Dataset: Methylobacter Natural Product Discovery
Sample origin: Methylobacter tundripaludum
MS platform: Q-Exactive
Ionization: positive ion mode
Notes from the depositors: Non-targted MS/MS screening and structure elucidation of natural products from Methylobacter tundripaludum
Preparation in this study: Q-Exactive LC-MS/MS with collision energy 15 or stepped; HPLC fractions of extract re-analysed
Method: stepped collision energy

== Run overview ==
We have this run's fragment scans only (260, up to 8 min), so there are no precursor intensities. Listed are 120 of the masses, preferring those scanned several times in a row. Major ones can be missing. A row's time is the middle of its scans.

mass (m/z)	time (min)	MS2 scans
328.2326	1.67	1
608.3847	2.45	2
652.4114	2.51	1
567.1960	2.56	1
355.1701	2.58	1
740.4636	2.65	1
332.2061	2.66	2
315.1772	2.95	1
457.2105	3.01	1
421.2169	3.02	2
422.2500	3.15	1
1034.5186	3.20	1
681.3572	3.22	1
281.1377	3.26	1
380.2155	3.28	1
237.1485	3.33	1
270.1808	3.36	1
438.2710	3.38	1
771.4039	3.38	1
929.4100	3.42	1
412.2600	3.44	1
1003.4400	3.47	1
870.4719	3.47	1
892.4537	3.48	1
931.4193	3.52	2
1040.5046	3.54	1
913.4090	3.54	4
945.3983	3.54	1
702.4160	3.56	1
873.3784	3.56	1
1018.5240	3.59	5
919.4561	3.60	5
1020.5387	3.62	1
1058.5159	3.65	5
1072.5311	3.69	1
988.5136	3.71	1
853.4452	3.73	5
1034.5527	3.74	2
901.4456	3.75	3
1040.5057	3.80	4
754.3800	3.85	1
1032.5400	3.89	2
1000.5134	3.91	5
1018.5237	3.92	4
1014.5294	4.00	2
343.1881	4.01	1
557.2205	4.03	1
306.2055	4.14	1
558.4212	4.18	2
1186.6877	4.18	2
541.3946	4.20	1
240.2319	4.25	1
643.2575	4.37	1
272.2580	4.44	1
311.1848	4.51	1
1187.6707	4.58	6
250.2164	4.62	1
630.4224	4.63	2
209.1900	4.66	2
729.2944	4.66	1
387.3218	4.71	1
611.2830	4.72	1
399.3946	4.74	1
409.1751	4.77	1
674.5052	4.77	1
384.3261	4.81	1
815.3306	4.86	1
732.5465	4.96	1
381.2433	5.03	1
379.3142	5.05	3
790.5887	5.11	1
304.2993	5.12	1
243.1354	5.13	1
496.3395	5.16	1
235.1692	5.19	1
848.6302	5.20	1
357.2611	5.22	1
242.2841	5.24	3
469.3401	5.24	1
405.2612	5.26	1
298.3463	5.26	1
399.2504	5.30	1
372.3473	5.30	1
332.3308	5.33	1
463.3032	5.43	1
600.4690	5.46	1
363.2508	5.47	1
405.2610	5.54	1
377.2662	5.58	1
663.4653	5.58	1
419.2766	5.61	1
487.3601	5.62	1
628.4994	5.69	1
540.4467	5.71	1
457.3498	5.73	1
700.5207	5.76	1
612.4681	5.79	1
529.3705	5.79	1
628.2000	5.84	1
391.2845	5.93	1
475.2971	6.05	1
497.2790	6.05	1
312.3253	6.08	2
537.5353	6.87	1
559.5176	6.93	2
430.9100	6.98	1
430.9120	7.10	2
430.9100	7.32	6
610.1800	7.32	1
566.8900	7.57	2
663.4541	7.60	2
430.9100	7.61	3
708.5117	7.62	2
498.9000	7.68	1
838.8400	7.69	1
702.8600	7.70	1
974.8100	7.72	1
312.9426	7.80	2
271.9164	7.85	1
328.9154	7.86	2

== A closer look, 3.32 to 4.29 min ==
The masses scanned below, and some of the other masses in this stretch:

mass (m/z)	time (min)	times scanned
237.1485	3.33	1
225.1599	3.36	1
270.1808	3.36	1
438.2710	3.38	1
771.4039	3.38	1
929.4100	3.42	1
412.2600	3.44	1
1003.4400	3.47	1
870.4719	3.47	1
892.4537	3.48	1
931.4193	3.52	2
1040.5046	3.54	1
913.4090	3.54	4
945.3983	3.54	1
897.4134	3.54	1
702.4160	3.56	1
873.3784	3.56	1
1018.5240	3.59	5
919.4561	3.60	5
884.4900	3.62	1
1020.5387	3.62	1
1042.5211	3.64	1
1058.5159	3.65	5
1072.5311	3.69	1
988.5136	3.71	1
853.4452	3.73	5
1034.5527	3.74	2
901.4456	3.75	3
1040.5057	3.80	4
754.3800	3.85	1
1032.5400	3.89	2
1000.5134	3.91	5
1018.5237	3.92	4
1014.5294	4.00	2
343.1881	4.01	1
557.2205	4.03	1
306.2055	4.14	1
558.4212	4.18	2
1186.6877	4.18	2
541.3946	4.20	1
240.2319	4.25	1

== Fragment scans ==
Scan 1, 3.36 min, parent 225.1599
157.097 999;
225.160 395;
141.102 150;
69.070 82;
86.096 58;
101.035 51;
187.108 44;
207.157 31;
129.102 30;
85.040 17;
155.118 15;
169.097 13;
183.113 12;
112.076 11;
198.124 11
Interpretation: Ion formula C12H21N2O2+; adduct and structure open. Class: Azolidines.
Peak formulas, by exact mass: m/z 225.160 C12H21N2O2+ (precursor) | m/z 157.097 C7H13N2O2+ (C5H8 lost) | m/z 141.102 C7H13N2O+ (C5H8O lost) | m/z 101.035 C3H5N2O2+ (C9H16 lost) | m/z 86.096 C5H12N+ (C7H9NO2 lost) | m/z 69.070 C5H9+ (C7H12N2O2 lost)

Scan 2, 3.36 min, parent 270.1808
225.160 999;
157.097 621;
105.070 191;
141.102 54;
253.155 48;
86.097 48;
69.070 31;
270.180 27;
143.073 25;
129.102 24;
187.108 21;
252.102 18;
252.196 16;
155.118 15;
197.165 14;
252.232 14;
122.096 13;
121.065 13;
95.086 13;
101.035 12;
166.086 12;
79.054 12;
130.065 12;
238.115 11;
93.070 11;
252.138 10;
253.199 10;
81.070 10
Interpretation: Ion C13H24N3O3+, likely [M+H]+ of C13H23N3O3; structure open.
Peak formulas, by exact mass: m/z 270.180 C13H24N3O3+ (precursor) | m/z 253.155 C13H21N2O3+ (NH3 lost) | m/z 225.160 C12H21N2O2+ (CH3NO lost) | m/z 157.097 C7H13N2O2+ (C6H11NO lost) | m/z 141.102 C7H13N2O+ (C6H11NO2 lost) | m/z 105.070 C8H9+ (C5H15N3O3 lost) | m/z 86.097 C5H12N+ (C8H12N2O3 lost)

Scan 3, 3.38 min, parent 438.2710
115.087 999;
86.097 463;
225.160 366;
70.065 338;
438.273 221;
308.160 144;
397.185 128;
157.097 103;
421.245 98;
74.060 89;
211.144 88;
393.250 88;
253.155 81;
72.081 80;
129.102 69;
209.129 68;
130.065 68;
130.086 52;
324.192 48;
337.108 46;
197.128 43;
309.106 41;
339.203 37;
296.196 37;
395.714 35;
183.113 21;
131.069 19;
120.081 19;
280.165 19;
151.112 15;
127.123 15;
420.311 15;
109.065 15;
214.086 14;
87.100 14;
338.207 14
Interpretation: Best ion formula, uncertain: C21H36N5O5+.
Peak formulas, by exact mass: m/z 438.273 C21H36N5O5+ (precursor) | m/z 421.245 C21H33N4O5+ (NH3 lost) | m/z 393.250 C20H33N4O4+ (CH3NO lost) | m/z 324.192 C16H26N3O4+ (C5H10N2O lost) | m/z 308.160 C15H22N3O4+ (C6H14N2O lost) | m/z 253.155 C13H21N2O3+ (C8H15N3O2 lost) | m/z 225.160 C12H21N2O2+ | m/z 211.144 C11H19N2O2+ | m/z 209.129 C11H17N2O2+ | m/z 197.128 C10H17N2O2+ | m/z 157.097 C7H13N2O2+ | m/z 130.086 C6H12NO2+ | m/z 130.065 C9H8N+ | m/z 129.102 C6H13N2O+ | m/z 115.087 C5H11N2O+ | m/z 86.097 C5H12N+ | m/z 74.060 C3H8NO+ | m/z 72.081 C4H10N+ | m/z 70.065 C4H8N+

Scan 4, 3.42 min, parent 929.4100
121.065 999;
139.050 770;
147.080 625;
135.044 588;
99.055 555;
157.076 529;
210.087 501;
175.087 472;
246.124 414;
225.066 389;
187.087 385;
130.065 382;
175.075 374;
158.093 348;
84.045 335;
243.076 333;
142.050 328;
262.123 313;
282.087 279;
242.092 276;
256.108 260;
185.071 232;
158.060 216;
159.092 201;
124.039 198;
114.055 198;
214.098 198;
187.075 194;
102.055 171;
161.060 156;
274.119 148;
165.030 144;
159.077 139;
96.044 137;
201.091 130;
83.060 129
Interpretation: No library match. No confident formula. Small ions: 159.092 C10H11N2+, 159.077 C6H11N2O3+, 157.076 C10H9N2+, 142.050 C6H8NO3+, 139.050 C6H7N2O2+, 130.065 C9H8N+, 124.039 C6H6NO2+, 121.065 C8H9O+, 114.055 C5H8NO2+, 102.055 C4H8NO2+, 99.055 C4H7N2O+, 96.044 C5H6NO+, 84.045 C4H6NO+, 83.060 C4H7N2+.

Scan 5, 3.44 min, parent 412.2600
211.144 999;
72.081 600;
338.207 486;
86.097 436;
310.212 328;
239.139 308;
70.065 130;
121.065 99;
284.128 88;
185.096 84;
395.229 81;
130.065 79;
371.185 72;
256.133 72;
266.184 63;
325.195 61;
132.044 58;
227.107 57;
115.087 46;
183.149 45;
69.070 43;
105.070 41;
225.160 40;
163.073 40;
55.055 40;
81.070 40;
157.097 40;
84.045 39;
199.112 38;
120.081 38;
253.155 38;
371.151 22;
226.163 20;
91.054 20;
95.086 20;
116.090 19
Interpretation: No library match. No confident formula. Small ions: 130.065 C9H8N+, 121.065 C8H9O+, 86.097 C5H12N+, 72.081 C4H10N+, 70.065 C4H8N+.

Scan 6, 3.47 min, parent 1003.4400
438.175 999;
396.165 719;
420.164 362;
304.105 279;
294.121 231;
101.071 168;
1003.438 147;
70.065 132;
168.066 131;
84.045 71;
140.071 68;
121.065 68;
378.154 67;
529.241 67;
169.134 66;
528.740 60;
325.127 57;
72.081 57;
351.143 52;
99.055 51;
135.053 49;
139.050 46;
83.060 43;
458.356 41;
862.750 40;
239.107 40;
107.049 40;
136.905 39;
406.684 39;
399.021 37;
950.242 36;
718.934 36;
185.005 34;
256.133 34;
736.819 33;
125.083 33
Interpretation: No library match. No confident formula. Small ions: 169.134 C9H17N2O+, 168.066 C8H10NO3+, 140.071 C7H10NO2+, 121.065 C8H9O+, 101.071 C4H9N2O+, 99.055 C4H7N2O+, 84.045 C4H6NO+, 72.081 C4H10N+, 70.065 C4H8N+.

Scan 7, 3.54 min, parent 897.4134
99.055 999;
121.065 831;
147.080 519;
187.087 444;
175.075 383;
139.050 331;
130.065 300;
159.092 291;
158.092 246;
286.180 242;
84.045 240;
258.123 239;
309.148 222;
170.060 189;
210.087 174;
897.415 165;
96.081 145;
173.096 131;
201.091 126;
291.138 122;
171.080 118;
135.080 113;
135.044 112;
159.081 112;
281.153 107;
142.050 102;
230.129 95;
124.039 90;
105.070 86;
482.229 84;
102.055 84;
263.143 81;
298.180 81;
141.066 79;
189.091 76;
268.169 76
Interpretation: Best ion formula, uncertain: C46H57N8O11+.
Peak formulas, by exact mass: m/z 897.415 C46H57N8O11+ (precursor) | m/z 309.148 C20H21O3+ | m/z 298.180 C19H24NO2+ | m/z 286.180 C18H24NO2+ | m/z 281.153 C19H21O2+ | m/z 268.169 C18H22NO+ | m/z 263.143 C19H19O+ | m/z 258.123 C14H16N3O2+ | m/z 230.129 C13H16N3O+ | m/z 210.087 C9H12N3O3+ | m/z 201.091 C13H13O2+ | m/z 187.087 C11H11N2O+ | m/z 175.075 C11H11O2+ | m/z 173.096 C12H13O+ | m/z 171.080 C12H11O+ | m/z 170.060 C11H8NO+ | m/z 159.092 C10H11N2+ | m/z 159.081 C11H11O+ | m/z 158.092 C6H12N3O2+ | m/z 147.080 C10H11O+ | m/z 142.050 C6H8NO3+ | m/z 141.066 C6H9N2O2+ | m/z 139.050 C6H7N2O2+ | m/z 135.080 C9H11O+ | m/z 135.044 C8H7O2+ | m/z 130.065 C9H8N+ | m/z 124.039 C6H6NO2+ | m/z 121.065 C8H9O+ | m/z 105.070 C8H9+ | m/z 102.055 C4H8NO2+ | m/z 99.055 C4H7N2O+ | m/z 96.081 C6H10N+ | m/z 84.045 C4H6NO+

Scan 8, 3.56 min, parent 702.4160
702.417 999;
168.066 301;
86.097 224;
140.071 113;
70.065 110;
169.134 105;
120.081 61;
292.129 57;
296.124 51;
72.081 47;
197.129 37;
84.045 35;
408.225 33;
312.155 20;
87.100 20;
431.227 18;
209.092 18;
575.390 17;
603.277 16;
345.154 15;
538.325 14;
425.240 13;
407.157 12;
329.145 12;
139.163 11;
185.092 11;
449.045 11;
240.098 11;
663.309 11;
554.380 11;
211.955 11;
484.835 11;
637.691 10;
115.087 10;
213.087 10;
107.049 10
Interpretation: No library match. No confident formula. Small ions: 168.066 C8H10NO3+, 140.071 C7H10NO2+, 120.081 C8H10N+, 86.097 C5H12N+, 84.045 C4H6NO+, 72.081 C4H10N+, 70.065 C4H8N+.

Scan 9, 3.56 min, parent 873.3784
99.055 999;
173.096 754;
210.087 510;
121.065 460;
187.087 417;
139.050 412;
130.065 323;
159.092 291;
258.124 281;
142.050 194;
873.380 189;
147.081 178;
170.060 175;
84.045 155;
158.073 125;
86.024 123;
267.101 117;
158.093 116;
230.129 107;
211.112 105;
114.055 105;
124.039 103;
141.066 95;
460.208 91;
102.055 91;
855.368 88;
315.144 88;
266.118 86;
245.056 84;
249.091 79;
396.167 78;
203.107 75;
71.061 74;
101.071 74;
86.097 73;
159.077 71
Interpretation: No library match. No confident formula. Small ions: 159.092 C10H11N2+, 142.050 C6H8NO3+, 141.066 C6H9N2O2+, 139.050 C6H7N2O2+, 130.065 C9H8N+, 124.039 C6H6NO2+, 121.065 C8H9O+, 114.055 C5H8NO2+, 102.055 C4H8NO2+, 101.071 C4H9N2O+, 99.055 C4H7N2O+, 86.097 C5H12N+, 86.024 C3H4NO2+, 84.045 C4H6NO+, 71.061 C3H7N2+.

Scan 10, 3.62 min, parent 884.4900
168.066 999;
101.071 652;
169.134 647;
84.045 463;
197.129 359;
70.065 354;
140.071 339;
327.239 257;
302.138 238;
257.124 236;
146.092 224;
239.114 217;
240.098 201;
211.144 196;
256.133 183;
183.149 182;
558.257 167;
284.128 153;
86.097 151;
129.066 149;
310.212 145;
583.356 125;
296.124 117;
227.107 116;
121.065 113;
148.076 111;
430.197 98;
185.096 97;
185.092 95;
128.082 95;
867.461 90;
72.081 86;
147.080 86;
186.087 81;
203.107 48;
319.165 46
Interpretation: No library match. No confident formula. Small ions: 169.134 C9H17N2O+, 168.066 C8H10NO3+, 146.092 C5H12N3O2+, 140.071 C7H10NO2+, 129.066 C5H9N2O2+, 121.065 C8H9O+, 101.071 C4H9N2O+, 86.097 C5H12N+, 84.045 C4H6NO+, 72.081 C4H10N+, 70.065 C4H8N+.

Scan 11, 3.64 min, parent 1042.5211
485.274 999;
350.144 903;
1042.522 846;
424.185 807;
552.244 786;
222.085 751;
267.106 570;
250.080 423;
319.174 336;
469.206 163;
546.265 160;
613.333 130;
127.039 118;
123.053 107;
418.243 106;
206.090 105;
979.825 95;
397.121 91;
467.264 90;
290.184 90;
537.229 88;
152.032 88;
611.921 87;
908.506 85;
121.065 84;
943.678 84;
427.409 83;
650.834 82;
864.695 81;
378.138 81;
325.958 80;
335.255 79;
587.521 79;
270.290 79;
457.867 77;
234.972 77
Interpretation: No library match. No confident formula. Small ions: 127.039 C6H7O3+, 121.065 C8H9O+.

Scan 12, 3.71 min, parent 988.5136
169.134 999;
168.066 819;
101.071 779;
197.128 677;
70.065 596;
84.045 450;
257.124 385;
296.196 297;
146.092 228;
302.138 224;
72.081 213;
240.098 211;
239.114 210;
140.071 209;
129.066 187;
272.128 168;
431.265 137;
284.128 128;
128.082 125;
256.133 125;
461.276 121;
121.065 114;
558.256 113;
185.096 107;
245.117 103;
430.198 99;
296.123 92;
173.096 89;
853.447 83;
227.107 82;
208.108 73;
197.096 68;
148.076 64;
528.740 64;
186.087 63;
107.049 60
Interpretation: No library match. No confident formula. Small ions: 169.134 C9H17N2O+, 168.066 C8H10NO3+, 146.092 C5H12N3O2+, 140.071 C7H10NO2+, 129.066 C5H9N2O2+, 128.082 C5H10N3O+, 121.065 C8H9O+, 101.071 C4H9N2O+, 84.045 C4H6NO+, 72.081 C4H10N+, 70.065 C4H8N+.

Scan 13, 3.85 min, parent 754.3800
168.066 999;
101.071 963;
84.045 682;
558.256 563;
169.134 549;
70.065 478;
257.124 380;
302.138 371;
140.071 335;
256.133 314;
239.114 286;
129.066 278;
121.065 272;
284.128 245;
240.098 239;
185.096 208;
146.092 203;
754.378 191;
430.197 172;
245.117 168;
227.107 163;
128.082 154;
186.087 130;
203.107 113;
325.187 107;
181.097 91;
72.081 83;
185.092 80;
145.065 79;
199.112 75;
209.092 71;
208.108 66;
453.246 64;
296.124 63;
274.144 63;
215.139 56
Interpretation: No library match. No confident formula. Small ions: 169.134 C9H17N2O+, 168.066 C8H10NO3+, 146.092 C5H12N3O2+, 140.071 C7H10NO2+, 129.066 C5H9N2O2+, 128.082 C5H10N3O+, 121.065 C8H9O+, 101.071 C4H9N2O+, 84.045 C4H6NO+, 72.081 C4H10N+, 70.065 C4H8N+.

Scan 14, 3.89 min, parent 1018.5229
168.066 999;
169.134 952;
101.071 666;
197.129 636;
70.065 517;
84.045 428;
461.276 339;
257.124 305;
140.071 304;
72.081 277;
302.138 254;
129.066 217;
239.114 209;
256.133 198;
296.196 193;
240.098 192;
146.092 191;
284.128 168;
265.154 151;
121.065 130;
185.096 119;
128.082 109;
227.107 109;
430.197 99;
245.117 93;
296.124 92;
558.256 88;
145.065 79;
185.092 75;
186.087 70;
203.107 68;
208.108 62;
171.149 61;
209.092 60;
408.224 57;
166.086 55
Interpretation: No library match. No confident formula. Small ions: 169.134 C9H17N2O+, 168.066 C8H10NO3+, 146.092 C5H12N3O2+, 140.071 C7H10NO2+, 129.066 C5H9N2O2+, 128.082 C5H10N3O+, 121.065 C8H9O+, 101.071 C4H9N2O+, 84.045 C4H6NO+, 72.081 C4H10N+, 70.065 C4H8N+.

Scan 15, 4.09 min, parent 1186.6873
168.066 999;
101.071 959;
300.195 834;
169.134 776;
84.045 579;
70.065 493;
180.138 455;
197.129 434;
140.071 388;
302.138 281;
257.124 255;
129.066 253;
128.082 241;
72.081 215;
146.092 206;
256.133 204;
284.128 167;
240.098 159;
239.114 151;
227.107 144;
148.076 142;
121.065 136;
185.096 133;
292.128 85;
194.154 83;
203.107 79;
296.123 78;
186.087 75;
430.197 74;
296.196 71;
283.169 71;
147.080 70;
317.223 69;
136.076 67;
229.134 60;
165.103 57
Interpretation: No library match. No confident formula. Small ions: 169.134 C9H17N2O+, 168.066 C8H10NO3+, 165.103 C9H13N2O+, 146.092 C5H12N3O2+, 140.071 C7H10NO2+, 136.076 C8H10NO+, 129.066 C5H9N2O2+, 128.082 C5H10N3O+, 121.065 C8H9O+, 101.071 C4H9N2O+, 84.045 C4H6NO+, 72.081 C4H10N+, 70.065 C4H8N+.

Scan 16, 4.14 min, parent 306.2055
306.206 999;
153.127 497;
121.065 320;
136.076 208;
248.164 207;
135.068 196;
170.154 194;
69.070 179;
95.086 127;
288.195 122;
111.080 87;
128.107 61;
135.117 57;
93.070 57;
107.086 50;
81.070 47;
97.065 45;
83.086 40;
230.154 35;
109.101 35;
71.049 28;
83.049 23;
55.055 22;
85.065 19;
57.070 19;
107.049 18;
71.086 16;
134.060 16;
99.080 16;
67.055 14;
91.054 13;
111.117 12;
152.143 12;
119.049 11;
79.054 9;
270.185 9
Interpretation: Ion formula C18H28NO3+; adduct and structure open.
Peak formulas, by exact mass: m/z 306.206 C18H28NO3+ (precursor) | m/z 288.195 C18H26NO2+ (H2O lost) | m/z 248.164 C15H22NO2+ (C3H6O lost) | m/z 230.154 C15H20NO+ (C3H8O2 lost) | m/z 170.154 C10H20NO+ (C8H8O2 lost) | m/z 153.127 C10H17O+ (C8H11NO2 lost) | m/z 136.076 C8H10NO+ (C10H18O2 lost) | m/z 135.117 C10H15+ (C8H13NO3 lost) | m/z 135.068 C8H9NO+• | m/z 128.107 C7H14NO+ (C11H14O2 lost) | m/z 121.065 C8H9O+ (C10H19NO2 lost) | m/z 111.080 C7H11O+ (C11H17NO2 lost) | m/z 109.101 C8H13+ (C10H15NO3 lost) | m/z 107.086 C8H11+ (C10H17NO3 lost) | m/z 97.065 C6H9O+ | m/z 95.086 C7H11+ | m/z 93.070 C7H9+ | m/z 83.086 C6H11+ | m/z 83.049 C5H7O+ | m/z 81.070 C6H9+ | m/z 71.049 C4H7O+ | m/z 69.070 C5H9+ | m/z 55.055 C4H7+

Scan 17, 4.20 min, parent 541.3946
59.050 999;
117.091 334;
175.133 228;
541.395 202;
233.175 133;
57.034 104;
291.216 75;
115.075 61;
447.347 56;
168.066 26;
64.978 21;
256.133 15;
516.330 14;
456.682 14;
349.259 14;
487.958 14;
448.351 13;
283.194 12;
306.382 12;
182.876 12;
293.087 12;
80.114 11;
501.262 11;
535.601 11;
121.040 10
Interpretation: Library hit: PPG (9); C27H56O10; [M+H]+; CC(COC(C)COC(C)COC(C)COC(C)COC(C)COC(C)COC(C)CO)OCC(C)O. Compound class: Organooxygen compounds.
Peak formulas, by exact mass: m/z 541.395 C27H57O10+ (precursor) | m/z 233.175 C12H25O4+ | m/z 175.133 C9H19O3+ | m/z 117.091 C6H13O2+ | m/z 115.075 C6H11O2+ | m/z 59.050 C3H7O+ | m/z 57.034 C3H5O+

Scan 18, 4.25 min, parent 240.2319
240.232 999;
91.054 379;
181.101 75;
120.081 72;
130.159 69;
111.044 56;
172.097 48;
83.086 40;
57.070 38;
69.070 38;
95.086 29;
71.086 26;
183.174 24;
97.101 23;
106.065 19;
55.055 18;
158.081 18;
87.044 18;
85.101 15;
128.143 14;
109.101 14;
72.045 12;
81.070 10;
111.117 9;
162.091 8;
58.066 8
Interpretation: Best ion formula, uncertain: C15H30NO+.
Peak formulas, by exact mass: m/z 240.232 C15H30NO+ (precursor) | m/z 183.174 C12H23O+ (C3H7N lost) | m/z 130.159 C8H20N+ (C7H10O lost) | m/z 97.101 C7H13+ (C8H17NO lost) | m/z 95.086 C7H11+ (C8H19NO lost) | m/z 91.054 C7H7+ | m/z 85.101 C6H13+ (C9H17NO lost) | m/z 83.086 C6H11+ (C9H19NO lost) | m/z 71.086 C5H11+ (C10H19NO lost) | m/z 69.070 C5H9+ (C10H21NO lost) | m/z 57.070 C4H9+ (C11H21NO lost) | m/z 55.055 C4H7+ (C11H23NO lost)
Possible structures for C15H29NO [M+H]+ (probability): 0.07 Cyclopentadecanone Oxime, ON=C1CCCCCCCCCCCCCC1 | 0.04 5-(2,4-dimethylpentyl)-5-(2-methylpropyl)pyrrolidin-2-one, CC(C)CC(C)CC1(CC(C)C)CCC(=O)N1 | 0.89 not listed

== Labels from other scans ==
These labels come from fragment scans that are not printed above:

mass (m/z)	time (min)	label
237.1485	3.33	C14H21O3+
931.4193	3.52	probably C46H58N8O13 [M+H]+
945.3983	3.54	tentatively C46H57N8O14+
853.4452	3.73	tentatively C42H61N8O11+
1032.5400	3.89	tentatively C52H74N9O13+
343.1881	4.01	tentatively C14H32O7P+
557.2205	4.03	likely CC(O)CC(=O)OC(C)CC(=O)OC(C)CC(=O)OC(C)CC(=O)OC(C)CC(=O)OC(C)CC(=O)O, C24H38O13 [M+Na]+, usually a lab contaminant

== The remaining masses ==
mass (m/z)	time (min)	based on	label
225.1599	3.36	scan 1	C12H21N2O2+
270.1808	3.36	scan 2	probably C13H23N3O3 [M+H]+
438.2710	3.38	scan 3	tentatively C21H36N5O5+
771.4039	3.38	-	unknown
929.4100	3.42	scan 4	unknown
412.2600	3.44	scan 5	unknown
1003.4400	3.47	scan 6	unknown
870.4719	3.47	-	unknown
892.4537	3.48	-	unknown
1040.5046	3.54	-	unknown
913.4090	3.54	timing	probably [M+H-H2O]+ of the molecule that gives 931.4193 (C46H58N8O13)
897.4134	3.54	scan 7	tentatively C46H57N8O11+
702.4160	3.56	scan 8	unknown
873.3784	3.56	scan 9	unknown
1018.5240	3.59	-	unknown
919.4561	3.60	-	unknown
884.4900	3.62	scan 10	unknown
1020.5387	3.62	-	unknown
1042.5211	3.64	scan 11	unknown
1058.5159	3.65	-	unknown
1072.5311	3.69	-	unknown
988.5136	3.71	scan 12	unknown
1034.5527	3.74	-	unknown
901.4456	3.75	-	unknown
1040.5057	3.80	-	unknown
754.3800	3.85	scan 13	unknown
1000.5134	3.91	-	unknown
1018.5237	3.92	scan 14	unknown
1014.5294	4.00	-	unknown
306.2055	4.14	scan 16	C18H28NO3+
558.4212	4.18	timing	probably [M+NH4]+ of the molecule that gives 541.3946 (putatively PPG (9)), usually a lab contaminant
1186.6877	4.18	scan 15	unknown
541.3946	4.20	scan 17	putatively PPG (9), C27H56O10 [M+H]+, usually a lab contaminant
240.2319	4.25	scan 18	tentatively C15H30NO+

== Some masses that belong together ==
- At 3.52 min, 2 masses probably come from one molecule, C46H58N8O13: 931.4193 [M+H]+ and 913.4090 [M+H-H2O]+.
- At 4.20 min, 2 masses probably come from one molecule, putatively PPG (9) (C27H56O10), usually a lab contaminant: 541.3946 [M+H]+ and 558.4212 [M+NH4]+.